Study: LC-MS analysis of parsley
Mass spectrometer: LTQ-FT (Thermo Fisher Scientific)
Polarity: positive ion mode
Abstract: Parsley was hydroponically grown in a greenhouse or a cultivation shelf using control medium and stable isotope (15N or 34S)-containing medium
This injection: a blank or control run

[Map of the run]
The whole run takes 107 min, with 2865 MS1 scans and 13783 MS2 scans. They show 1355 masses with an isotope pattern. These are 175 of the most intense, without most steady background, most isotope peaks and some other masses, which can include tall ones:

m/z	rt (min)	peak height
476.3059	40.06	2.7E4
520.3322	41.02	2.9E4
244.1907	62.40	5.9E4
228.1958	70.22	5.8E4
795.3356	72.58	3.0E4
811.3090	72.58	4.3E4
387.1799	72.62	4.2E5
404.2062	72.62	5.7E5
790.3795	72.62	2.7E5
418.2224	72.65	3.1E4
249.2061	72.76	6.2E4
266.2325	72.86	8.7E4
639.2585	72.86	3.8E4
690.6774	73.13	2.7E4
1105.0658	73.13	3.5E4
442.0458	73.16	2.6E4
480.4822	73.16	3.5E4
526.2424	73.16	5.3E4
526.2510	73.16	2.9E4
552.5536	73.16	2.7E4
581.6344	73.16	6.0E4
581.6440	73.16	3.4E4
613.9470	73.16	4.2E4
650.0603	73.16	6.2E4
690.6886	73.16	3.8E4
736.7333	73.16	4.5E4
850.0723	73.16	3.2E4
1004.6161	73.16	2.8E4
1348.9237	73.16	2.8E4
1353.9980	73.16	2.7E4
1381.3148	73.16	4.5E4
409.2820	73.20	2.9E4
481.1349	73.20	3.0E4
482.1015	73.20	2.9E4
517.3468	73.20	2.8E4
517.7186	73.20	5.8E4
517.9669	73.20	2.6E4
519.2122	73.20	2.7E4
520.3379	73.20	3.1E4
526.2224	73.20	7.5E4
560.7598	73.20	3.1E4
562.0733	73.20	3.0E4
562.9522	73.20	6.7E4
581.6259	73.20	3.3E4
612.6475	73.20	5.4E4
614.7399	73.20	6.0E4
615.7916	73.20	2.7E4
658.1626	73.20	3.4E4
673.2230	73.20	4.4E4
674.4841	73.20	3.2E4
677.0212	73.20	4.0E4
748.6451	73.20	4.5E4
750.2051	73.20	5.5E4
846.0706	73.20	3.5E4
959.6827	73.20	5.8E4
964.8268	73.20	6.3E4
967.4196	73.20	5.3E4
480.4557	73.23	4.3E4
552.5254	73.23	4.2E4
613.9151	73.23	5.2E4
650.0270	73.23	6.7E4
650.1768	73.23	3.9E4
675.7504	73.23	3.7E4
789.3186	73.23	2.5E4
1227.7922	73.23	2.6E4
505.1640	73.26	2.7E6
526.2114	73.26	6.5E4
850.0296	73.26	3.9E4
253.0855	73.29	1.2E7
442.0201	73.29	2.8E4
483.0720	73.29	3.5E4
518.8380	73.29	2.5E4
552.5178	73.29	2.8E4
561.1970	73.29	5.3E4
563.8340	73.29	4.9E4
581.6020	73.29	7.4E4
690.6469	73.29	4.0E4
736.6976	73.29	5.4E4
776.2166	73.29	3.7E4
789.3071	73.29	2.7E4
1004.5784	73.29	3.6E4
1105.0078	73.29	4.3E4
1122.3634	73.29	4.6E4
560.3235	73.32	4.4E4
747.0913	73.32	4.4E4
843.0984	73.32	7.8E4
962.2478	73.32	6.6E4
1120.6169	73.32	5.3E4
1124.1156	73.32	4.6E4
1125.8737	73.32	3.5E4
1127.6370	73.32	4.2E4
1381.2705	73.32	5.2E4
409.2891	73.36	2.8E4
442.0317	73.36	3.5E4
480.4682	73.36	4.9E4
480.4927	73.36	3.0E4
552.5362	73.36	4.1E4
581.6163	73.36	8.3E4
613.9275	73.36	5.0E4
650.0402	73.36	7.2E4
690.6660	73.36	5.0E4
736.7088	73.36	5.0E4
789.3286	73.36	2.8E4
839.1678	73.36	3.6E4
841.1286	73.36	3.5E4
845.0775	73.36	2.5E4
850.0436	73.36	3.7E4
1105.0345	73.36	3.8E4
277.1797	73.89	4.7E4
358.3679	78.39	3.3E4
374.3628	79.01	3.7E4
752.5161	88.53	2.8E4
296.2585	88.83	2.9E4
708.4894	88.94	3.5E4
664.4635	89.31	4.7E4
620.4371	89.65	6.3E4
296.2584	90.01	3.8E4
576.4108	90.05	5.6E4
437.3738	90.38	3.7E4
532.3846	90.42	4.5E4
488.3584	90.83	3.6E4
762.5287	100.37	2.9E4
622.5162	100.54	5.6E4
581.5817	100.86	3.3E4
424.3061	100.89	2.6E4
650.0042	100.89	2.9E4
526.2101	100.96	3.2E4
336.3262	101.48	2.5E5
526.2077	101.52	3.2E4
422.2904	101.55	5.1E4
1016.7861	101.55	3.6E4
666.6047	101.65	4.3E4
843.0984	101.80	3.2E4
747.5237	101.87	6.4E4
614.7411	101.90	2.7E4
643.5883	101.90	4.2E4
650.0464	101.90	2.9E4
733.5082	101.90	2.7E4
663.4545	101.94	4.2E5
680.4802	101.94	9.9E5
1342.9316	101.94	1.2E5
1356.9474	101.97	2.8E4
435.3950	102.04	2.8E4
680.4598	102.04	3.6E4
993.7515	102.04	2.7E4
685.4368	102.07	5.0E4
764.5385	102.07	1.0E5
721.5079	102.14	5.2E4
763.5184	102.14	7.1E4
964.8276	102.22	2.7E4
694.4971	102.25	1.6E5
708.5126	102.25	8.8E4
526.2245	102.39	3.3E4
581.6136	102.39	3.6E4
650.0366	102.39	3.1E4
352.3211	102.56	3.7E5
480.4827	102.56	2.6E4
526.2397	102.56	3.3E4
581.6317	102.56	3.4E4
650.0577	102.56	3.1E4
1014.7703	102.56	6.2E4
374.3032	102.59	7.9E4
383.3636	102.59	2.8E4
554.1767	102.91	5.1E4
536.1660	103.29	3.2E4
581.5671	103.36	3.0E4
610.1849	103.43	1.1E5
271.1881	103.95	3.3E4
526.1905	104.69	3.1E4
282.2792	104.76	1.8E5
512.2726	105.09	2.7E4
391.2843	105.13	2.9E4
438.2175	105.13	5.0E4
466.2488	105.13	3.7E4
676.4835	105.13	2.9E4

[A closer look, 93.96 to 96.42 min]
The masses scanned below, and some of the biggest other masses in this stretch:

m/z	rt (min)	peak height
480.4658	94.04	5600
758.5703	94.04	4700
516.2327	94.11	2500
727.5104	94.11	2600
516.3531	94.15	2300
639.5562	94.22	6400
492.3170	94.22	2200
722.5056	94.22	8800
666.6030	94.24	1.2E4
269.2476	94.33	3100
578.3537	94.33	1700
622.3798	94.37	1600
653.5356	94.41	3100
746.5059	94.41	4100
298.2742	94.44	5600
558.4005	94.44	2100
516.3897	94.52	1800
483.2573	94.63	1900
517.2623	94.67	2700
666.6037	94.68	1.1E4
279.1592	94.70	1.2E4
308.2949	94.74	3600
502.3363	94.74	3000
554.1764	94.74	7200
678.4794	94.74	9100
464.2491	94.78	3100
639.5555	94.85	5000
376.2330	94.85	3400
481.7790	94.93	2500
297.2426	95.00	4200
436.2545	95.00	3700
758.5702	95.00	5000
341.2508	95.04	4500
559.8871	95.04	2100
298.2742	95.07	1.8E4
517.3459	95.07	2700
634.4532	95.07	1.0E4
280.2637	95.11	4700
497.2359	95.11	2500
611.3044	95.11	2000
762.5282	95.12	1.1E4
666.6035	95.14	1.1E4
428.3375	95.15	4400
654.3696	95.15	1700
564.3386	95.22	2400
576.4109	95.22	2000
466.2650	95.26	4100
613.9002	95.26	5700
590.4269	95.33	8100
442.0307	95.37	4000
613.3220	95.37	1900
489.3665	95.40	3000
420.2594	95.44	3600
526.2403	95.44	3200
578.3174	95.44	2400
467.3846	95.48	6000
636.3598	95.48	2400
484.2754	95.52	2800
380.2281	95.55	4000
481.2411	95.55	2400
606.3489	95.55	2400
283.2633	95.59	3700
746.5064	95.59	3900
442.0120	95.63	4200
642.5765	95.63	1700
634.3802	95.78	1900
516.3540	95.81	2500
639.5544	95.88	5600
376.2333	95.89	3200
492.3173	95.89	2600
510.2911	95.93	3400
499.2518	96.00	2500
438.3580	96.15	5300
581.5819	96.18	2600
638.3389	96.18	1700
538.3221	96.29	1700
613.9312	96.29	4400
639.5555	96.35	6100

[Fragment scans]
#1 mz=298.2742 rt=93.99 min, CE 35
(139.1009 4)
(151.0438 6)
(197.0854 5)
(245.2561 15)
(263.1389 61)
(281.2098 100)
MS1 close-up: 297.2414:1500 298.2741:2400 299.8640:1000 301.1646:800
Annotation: Ion formula probably C18H36NO2+. Some main peaks are unassigned, so the spectrum may be mixed.

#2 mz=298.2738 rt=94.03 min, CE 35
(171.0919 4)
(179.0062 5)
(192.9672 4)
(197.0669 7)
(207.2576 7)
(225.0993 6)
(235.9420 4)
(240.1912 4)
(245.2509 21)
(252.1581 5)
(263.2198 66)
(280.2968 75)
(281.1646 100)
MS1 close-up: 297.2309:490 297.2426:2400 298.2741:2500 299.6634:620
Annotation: Ion formula probably C18H36NO2+. Some main peaks are unassigned, so the spectrum may be mixed.

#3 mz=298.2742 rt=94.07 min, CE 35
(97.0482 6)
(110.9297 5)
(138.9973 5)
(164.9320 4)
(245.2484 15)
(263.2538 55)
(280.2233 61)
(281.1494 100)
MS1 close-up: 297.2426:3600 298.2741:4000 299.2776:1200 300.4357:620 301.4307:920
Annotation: Ion formula probably C18H36NO2+. Some main peaks are unassigned, so the spectrum may be mixed.

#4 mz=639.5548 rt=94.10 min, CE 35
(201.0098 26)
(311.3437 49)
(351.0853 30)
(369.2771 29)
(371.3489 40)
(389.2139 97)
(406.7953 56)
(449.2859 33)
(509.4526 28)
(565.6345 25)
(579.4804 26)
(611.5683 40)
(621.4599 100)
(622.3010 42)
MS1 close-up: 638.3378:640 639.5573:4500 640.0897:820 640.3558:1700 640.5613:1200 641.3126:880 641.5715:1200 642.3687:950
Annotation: Ion formula probably C39H75O6+. A better scan would help confirm this. Some main peaks are unassigned, so the spectrum may be mixed.

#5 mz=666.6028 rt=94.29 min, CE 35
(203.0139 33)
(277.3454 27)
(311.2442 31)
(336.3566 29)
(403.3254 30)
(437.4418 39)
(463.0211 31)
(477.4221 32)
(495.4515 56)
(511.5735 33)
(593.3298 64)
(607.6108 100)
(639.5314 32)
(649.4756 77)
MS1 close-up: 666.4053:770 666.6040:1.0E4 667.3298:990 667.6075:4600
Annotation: Ion formula probably C41H80NO5+. Some main peaks are unassigned, so the spectrum may be mixed.

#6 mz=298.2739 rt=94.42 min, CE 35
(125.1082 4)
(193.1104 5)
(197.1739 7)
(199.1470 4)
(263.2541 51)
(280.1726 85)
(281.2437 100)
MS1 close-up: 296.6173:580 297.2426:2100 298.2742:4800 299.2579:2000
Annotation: Ion formula probably C18H36NO2+. Some main peaks are unassigned, so the spectrum may be mixed.

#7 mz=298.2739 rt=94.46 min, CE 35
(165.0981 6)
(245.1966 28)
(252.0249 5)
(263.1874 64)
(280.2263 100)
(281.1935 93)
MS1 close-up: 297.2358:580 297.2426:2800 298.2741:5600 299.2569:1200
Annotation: Ion formula probably C18H36NO2+. Some main peaks are unassigned, so the spectrum may be mixed.

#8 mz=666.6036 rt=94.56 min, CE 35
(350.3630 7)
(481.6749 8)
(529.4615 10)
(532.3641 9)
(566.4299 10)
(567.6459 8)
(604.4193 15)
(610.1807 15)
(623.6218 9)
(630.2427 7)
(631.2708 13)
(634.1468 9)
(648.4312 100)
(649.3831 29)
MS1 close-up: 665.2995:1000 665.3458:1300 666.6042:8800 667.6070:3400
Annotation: Ion formula probably C41H80NO5+. A better scan would help confirm this. Some main peaks are unassigned, so the spectrum may be mixed.

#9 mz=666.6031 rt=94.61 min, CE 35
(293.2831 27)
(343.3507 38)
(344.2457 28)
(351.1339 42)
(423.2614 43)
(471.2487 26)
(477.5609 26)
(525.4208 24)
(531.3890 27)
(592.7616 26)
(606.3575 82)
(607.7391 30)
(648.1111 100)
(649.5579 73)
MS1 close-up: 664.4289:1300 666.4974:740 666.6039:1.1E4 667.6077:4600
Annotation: Ion formula probably C41H80NO5+. A better scan would help confirm this. Some main peaks are unassigned, so the spectrum may be mixed.

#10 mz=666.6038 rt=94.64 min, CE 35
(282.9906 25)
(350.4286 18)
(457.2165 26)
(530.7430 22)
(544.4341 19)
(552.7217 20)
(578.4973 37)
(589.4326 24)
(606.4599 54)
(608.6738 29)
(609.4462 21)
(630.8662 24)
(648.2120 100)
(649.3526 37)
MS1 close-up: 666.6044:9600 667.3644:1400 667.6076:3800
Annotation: Ion formula probably C41H80NO5+. A better scan would help confirm this. Some main peaks are unassigned, so the spectrum may be mixed.

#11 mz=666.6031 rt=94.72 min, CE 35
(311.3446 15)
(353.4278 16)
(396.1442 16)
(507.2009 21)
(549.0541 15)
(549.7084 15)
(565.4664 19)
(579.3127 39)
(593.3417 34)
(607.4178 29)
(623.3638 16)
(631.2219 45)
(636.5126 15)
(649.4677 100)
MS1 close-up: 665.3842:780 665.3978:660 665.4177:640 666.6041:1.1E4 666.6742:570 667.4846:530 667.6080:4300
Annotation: Ion formula probably C41H80NO5+. A better scan would help confirm this. Some main peaks are unassigned, so the spectrum may be mixed.

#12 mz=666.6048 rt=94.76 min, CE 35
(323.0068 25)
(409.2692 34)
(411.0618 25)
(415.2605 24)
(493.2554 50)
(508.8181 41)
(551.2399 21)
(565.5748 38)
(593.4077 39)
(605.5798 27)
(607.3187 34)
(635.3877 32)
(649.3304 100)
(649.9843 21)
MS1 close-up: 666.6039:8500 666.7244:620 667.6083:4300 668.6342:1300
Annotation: Ion formula probably C41H80NO5+. A better scan would help confirm this. Some main peaks are unassigned, so the spectrum may be mixed.

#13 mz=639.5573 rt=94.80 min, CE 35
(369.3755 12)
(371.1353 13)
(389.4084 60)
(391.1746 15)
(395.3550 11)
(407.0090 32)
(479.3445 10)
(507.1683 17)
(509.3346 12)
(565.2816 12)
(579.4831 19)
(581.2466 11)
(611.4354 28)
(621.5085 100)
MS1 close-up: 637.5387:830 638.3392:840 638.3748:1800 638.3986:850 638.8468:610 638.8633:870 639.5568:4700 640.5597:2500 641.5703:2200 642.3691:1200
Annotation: Ion formula probably C39H75O6+. A better scan would help confirm this. Some main peaks are unassigned, so the spectrum may be mixed.

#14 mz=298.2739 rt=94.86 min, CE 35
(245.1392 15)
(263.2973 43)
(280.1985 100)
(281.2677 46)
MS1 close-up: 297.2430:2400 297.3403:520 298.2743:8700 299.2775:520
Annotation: Ion formula probably C18H36NO2+. A better scan would help confirm this. Some main peaks are unassigned, so the spectrum may be mixed.

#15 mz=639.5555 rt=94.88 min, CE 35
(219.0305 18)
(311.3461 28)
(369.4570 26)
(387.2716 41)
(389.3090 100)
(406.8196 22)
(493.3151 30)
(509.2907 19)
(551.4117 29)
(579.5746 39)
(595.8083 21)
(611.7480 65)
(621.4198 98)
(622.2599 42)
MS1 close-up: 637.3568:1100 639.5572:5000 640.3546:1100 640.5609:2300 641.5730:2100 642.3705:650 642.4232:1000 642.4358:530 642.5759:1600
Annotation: Ion formula probably C39H75O6+. A better scan would help confirm this. Some main peaks are unassigned, so the spectrum may be mixed.

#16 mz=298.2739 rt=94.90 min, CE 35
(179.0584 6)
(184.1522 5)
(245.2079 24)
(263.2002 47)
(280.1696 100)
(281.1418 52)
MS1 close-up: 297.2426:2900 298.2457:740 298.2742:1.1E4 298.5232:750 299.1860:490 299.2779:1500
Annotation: Ion formula probably C18H36NO2+. Some main peaks are unassigned, so the spectrum may be mixed.

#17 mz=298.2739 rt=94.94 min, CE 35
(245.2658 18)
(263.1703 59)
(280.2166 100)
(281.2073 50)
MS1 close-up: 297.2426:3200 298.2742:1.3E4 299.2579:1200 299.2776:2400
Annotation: Ion formula probably C18H36NO2+. Some main peaks are unassigned, so the spectrum may be mixed.

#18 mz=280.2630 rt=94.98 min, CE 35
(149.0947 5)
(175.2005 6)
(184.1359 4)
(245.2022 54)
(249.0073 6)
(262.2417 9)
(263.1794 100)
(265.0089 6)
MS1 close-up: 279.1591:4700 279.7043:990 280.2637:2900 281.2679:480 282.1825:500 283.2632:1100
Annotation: Ion formula probably C18H34NO+. Another ion of the same compound would help confirm this. Some main peaks are unassigned, so the spectrum may be mixed.

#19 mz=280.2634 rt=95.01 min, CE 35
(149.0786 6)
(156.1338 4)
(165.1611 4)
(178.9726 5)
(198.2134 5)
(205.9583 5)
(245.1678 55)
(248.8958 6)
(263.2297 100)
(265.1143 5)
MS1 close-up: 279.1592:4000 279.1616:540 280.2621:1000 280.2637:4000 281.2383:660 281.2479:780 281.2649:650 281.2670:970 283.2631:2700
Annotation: Ion formula probably C18H34NO+. Another ion of the same compound would help confirm this. Some main peaks are unassigned, so the spectrum may be mixed.

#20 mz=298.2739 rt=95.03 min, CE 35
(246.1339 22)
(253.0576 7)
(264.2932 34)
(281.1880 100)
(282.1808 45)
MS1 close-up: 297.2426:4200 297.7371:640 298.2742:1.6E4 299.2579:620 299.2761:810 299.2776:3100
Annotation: Ion formula probably C18H36NO2+. Some main peaks are unassigned, so the spectrum may be mixed.

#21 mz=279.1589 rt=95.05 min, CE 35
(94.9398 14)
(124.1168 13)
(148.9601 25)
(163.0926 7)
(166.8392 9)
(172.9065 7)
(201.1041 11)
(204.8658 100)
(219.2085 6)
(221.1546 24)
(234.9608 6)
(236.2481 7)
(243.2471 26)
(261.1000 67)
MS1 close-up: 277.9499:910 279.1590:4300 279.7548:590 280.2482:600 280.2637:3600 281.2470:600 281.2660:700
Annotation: Ion formula probably C16H23O4+. Some main peaks are unassigned, so the spectrum may be mixed.

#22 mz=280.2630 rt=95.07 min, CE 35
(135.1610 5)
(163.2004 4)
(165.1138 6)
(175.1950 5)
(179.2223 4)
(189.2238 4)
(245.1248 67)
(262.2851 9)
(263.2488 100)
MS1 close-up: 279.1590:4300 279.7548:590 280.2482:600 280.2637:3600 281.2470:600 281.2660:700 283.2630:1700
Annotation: Ion formula probably C18H34NO+. Another ion of the same compound would help confirm this. Some main peaks are unassigned, so the spectrum may be mixed.

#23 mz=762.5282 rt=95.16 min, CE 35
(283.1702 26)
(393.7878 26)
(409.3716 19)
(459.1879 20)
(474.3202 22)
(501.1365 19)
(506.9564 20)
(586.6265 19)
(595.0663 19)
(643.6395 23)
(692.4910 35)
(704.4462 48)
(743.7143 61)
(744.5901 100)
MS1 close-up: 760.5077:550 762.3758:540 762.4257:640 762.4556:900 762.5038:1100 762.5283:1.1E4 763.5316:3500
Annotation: Ion formula probably C40H77NO10P+. Some main peaks are unassigned, so the spectrum may be mixed.

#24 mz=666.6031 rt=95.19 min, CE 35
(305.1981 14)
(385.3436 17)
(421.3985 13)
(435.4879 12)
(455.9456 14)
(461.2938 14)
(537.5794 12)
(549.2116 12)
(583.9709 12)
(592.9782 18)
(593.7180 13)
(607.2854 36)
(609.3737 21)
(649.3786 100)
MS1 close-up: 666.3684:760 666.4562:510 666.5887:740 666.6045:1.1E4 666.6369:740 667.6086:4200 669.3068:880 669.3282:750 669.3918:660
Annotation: Ion formula probably C41H80NO5+. A better scan would help confirm this. Some main peaks are unassigned, so the spectrum may be mixed.

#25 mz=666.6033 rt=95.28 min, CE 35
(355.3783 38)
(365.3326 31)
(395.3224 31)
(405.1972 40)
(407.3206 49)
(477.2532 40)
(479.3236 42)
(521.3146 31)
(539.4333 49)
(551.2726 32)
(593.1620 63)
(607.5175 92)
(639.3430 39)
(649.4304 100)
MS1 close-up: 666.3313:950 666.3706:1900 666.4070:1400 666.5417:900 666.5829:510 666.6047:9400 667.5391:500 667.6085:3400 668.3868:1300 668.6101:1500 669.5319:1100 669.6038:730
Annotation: Ion formula probably C41H80NO5+. A better scan would help confirm this. Some main peaks are unassigned, so the spectrum may be mixed.

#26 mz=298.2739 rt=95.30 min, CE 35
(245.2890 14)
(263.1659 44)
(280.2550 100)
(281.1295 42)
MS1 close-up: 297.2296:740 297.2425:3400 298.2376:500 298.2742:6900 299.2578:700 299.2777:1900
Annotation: Ion formula probably C18H36NO2+. Some main peaks are unassigned, so the spectrum may be mixed.

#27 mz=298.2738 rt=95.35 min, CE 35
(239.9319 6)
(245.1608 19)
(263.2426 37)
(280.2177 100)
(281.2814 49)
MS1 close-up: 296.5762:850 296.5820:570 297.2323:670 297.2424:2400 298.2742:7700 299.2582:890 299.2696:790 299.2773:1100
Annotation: Ion formula probably C18H36NO2+. Some main peaks are unassigned, so the spectrum may be mixed.

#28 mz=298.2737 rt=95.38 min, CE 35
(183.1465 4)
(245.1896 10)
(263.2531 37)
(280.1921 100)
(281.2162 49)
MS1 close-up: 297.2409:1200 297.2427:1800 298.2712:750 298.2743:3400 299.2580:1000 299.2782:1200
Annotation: Ion formula probably C18H36NO2+. Some main peaks are unassigned, so the spectrum may be mixed.

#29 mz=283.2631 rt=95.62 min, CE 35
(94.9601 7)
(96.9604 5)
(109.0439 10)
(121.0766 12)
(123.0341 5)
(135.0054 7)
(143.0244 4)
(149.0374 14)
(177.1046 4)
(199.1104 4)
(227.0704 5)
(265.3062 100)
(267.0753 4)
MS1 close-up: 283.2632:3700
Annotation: The ion is C18H35O2+. A better scan would help confirm this. Some main peaks are unassigned, so the spectrum may be mixed.

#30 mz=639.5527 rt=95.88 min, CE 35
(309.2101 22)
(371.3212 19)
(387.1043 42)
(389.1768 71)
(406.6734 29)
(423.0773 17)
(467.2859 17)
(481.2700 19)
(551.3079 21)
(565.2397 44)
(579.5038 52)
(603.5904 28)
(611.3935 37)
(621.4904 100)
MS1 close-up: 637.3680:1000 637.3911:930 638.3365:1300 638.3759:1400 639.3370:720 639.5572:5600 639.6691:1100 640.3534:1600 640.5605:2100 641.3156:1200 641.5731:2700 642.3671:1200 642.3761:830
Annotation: Ion formula probably C39H75O6+. A better scan would help confirm this. Some main peaks are unassigned, so the spectrum may be mixed.

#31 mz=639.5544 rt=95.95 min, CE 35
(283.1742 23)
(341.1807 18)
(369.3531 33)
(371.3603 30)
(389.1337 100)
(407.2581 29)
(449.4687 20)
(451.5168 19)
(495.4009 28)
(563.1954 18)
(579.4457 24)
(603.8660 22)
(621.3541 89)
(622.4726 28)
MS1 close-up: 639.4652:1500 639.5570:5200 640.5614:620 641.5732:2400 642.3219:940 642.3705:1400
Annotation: Ion formula probably C39H75O6+. A better scan would help confirm this. Some main peaks are unassigned, so the spectrum may be mixed.

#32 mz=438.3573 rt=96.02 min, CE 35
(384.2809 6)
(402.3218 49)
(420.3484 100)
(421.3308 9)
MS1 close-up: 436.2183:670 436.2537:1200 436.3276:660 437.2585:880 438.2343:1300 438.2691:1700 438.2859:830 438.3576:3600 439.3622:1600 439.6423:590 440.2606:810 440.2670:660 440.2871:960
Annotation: Ion formula probably C26H48NO4+. The spectrum may be mixed.
Annotated peaks: 420.3484 C26H46NO3+ (H2O lost); 421.3308 C26H45O4+ (NH3 lost)

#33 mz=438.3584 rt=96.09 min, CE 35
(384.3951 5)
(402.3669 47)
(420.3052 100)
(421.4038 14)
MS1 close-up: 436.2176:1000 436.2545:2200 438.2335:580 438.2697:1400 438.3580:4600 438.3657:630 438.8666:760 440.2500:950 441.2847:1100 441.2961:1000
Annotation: Ion formula probably C26H48NO4+. A better scan would help confirm this. Some main peaks are unassigned, so the spectrum may be mixed.

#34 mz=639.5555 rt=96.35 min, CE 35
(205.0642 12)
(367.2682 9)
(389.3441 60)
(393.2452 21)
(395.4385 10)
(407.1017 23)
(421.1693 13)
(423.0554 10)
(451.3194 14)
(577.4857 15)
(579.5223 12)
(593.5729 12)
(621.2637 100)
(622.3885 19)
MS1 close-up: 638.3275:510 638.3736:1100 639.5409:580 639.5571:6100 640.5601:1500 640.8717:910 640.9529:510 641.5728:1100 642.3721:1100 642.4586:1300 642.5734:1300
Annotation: Ion formula probably C39H75O6+. A better scan would help confirm this. Some main peaks are unassigned, so the spectrum may be mixed.

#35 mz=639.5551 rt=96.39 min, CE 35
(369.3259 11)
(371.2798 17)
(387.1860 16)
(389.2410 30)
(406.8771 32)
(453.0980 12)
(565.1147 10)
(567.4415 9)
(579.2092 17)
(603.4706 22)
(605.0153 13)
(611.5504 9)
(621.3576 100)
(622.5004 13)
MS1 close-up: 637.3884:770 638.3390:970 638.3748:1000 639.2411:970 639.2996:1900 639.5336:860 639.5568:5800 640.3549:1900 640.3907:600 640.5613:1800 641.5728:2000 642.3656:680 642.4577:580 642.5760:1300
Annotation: Ion formula probably C39H75O6+. A better scan would help confirm this. Some main peaks are unassigned, so the spectrum may be mixed.

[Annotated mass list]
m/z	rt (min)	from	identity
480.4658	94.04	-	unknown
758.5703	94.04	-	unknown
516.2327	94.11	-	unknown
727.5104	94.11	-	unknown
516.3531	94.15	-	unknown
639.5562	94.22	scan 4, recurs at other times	tentatively C39H75O6+ (the spectrum may be mixed) (perhaps background, or a peak's tail)
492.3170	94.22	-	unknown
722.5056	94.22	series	likely a PEG-type polymer or detergent, one of a series 44.026 Da apart in neutral mass
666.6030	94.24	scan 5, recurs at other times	tentatively C41H80NO5+ (the spectrum may be mixed) (perhaps background, or a peak's tail)
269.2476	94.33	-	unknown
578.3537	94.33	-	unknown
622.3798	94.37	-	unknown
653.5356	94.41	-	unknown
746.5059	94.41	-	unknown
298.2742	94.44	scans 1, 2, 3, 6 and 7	tentatively C18H36NO2+ (the spectrum may be mixed)
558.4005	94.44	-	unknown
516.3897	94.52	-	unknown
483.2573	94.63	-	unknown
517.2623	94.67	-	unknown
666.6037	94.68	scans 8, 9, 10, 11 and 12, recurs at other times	tentatively C41H80NO5+ (the spectrum may be mixed) (perhaps background, or a peak's tail)
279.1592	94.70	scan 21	tentatively C16H23O4+ (the spectrum may be mixed)
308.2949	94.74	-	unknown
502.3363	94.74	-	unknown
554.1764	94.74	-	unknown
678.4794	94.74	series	likely a PEG-type polymer or detergent, one of a series 44.026 Da apart in neutral mass
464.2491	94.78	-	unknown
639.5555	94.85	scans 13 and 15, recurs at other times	tentatively C39H75O6+ (the spectrum may be mixed) (perhaps background, or a peak's tail)
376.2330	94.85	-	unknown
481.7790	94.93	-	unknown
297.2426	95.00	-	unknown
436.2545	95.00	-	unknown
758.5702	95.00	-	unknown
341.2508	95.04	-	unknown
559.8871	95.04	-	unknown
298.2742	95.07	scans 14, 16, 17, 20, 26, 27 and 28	tentatively C18H36NO2+ (the spectrum may be mixed)
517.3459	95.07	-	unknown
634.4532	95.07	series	likely a PEG-type polymer or detergent, one of a series 44.026 Da apart in neutral mass
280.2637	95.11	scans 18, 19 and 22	tentatively C18H34NO+ (the spectrum may be mixed)
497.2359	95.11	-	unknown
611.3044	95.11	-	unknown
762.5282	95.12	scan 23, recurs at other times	tentatively C40H77NO10P+ (the spectrum may be mixed) (perhaps background, or a peak's tail)
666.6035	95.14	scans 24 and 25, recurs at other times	tentatively C41H80NO5+ (the spectrum may be mixed) (perhaps background, or a peak's tail)
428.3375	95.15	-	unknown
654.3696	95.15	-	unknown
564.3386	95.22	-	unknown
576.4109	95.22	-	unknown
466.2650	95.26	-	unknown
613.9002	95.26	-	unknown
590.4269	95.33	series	likely a PEG-type polymer or detergent, one of a series 44.026 Da apart in neutral mass
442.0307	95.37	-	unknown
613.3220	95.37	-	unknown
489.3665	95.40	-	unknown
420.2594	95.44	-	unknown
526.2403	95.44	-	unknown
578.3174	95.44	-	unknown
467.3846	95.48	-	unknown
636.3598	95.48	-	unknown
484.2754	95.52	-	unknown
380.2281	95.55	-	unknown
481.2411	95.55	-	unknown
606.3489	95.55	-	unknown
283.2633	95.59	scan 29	probably C18H35O2+ (the spectrum may be mixed)
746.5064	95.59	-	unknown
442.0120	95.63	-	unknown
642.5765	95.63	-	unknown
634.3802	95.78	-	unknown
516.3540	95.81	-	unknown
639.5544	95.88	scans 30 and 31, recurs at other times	tentatively C39H75O6+ (the spectrum may be mixed) (perhaps background, or a peak's tail)
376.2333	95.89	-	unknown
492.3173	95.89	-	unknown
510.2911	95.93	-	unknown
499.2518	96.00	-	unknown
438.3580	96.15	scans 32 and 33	tentatively C26H48NO4+ (the spectrum may be mixed)
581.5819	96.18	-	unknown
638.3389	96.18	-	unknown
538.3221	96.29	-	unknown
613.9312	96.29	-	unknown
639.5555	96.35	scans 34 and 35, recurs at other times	tentatively C39H75O6+ (the spectrum may be mixed) (perhaps background, or a peak's tail)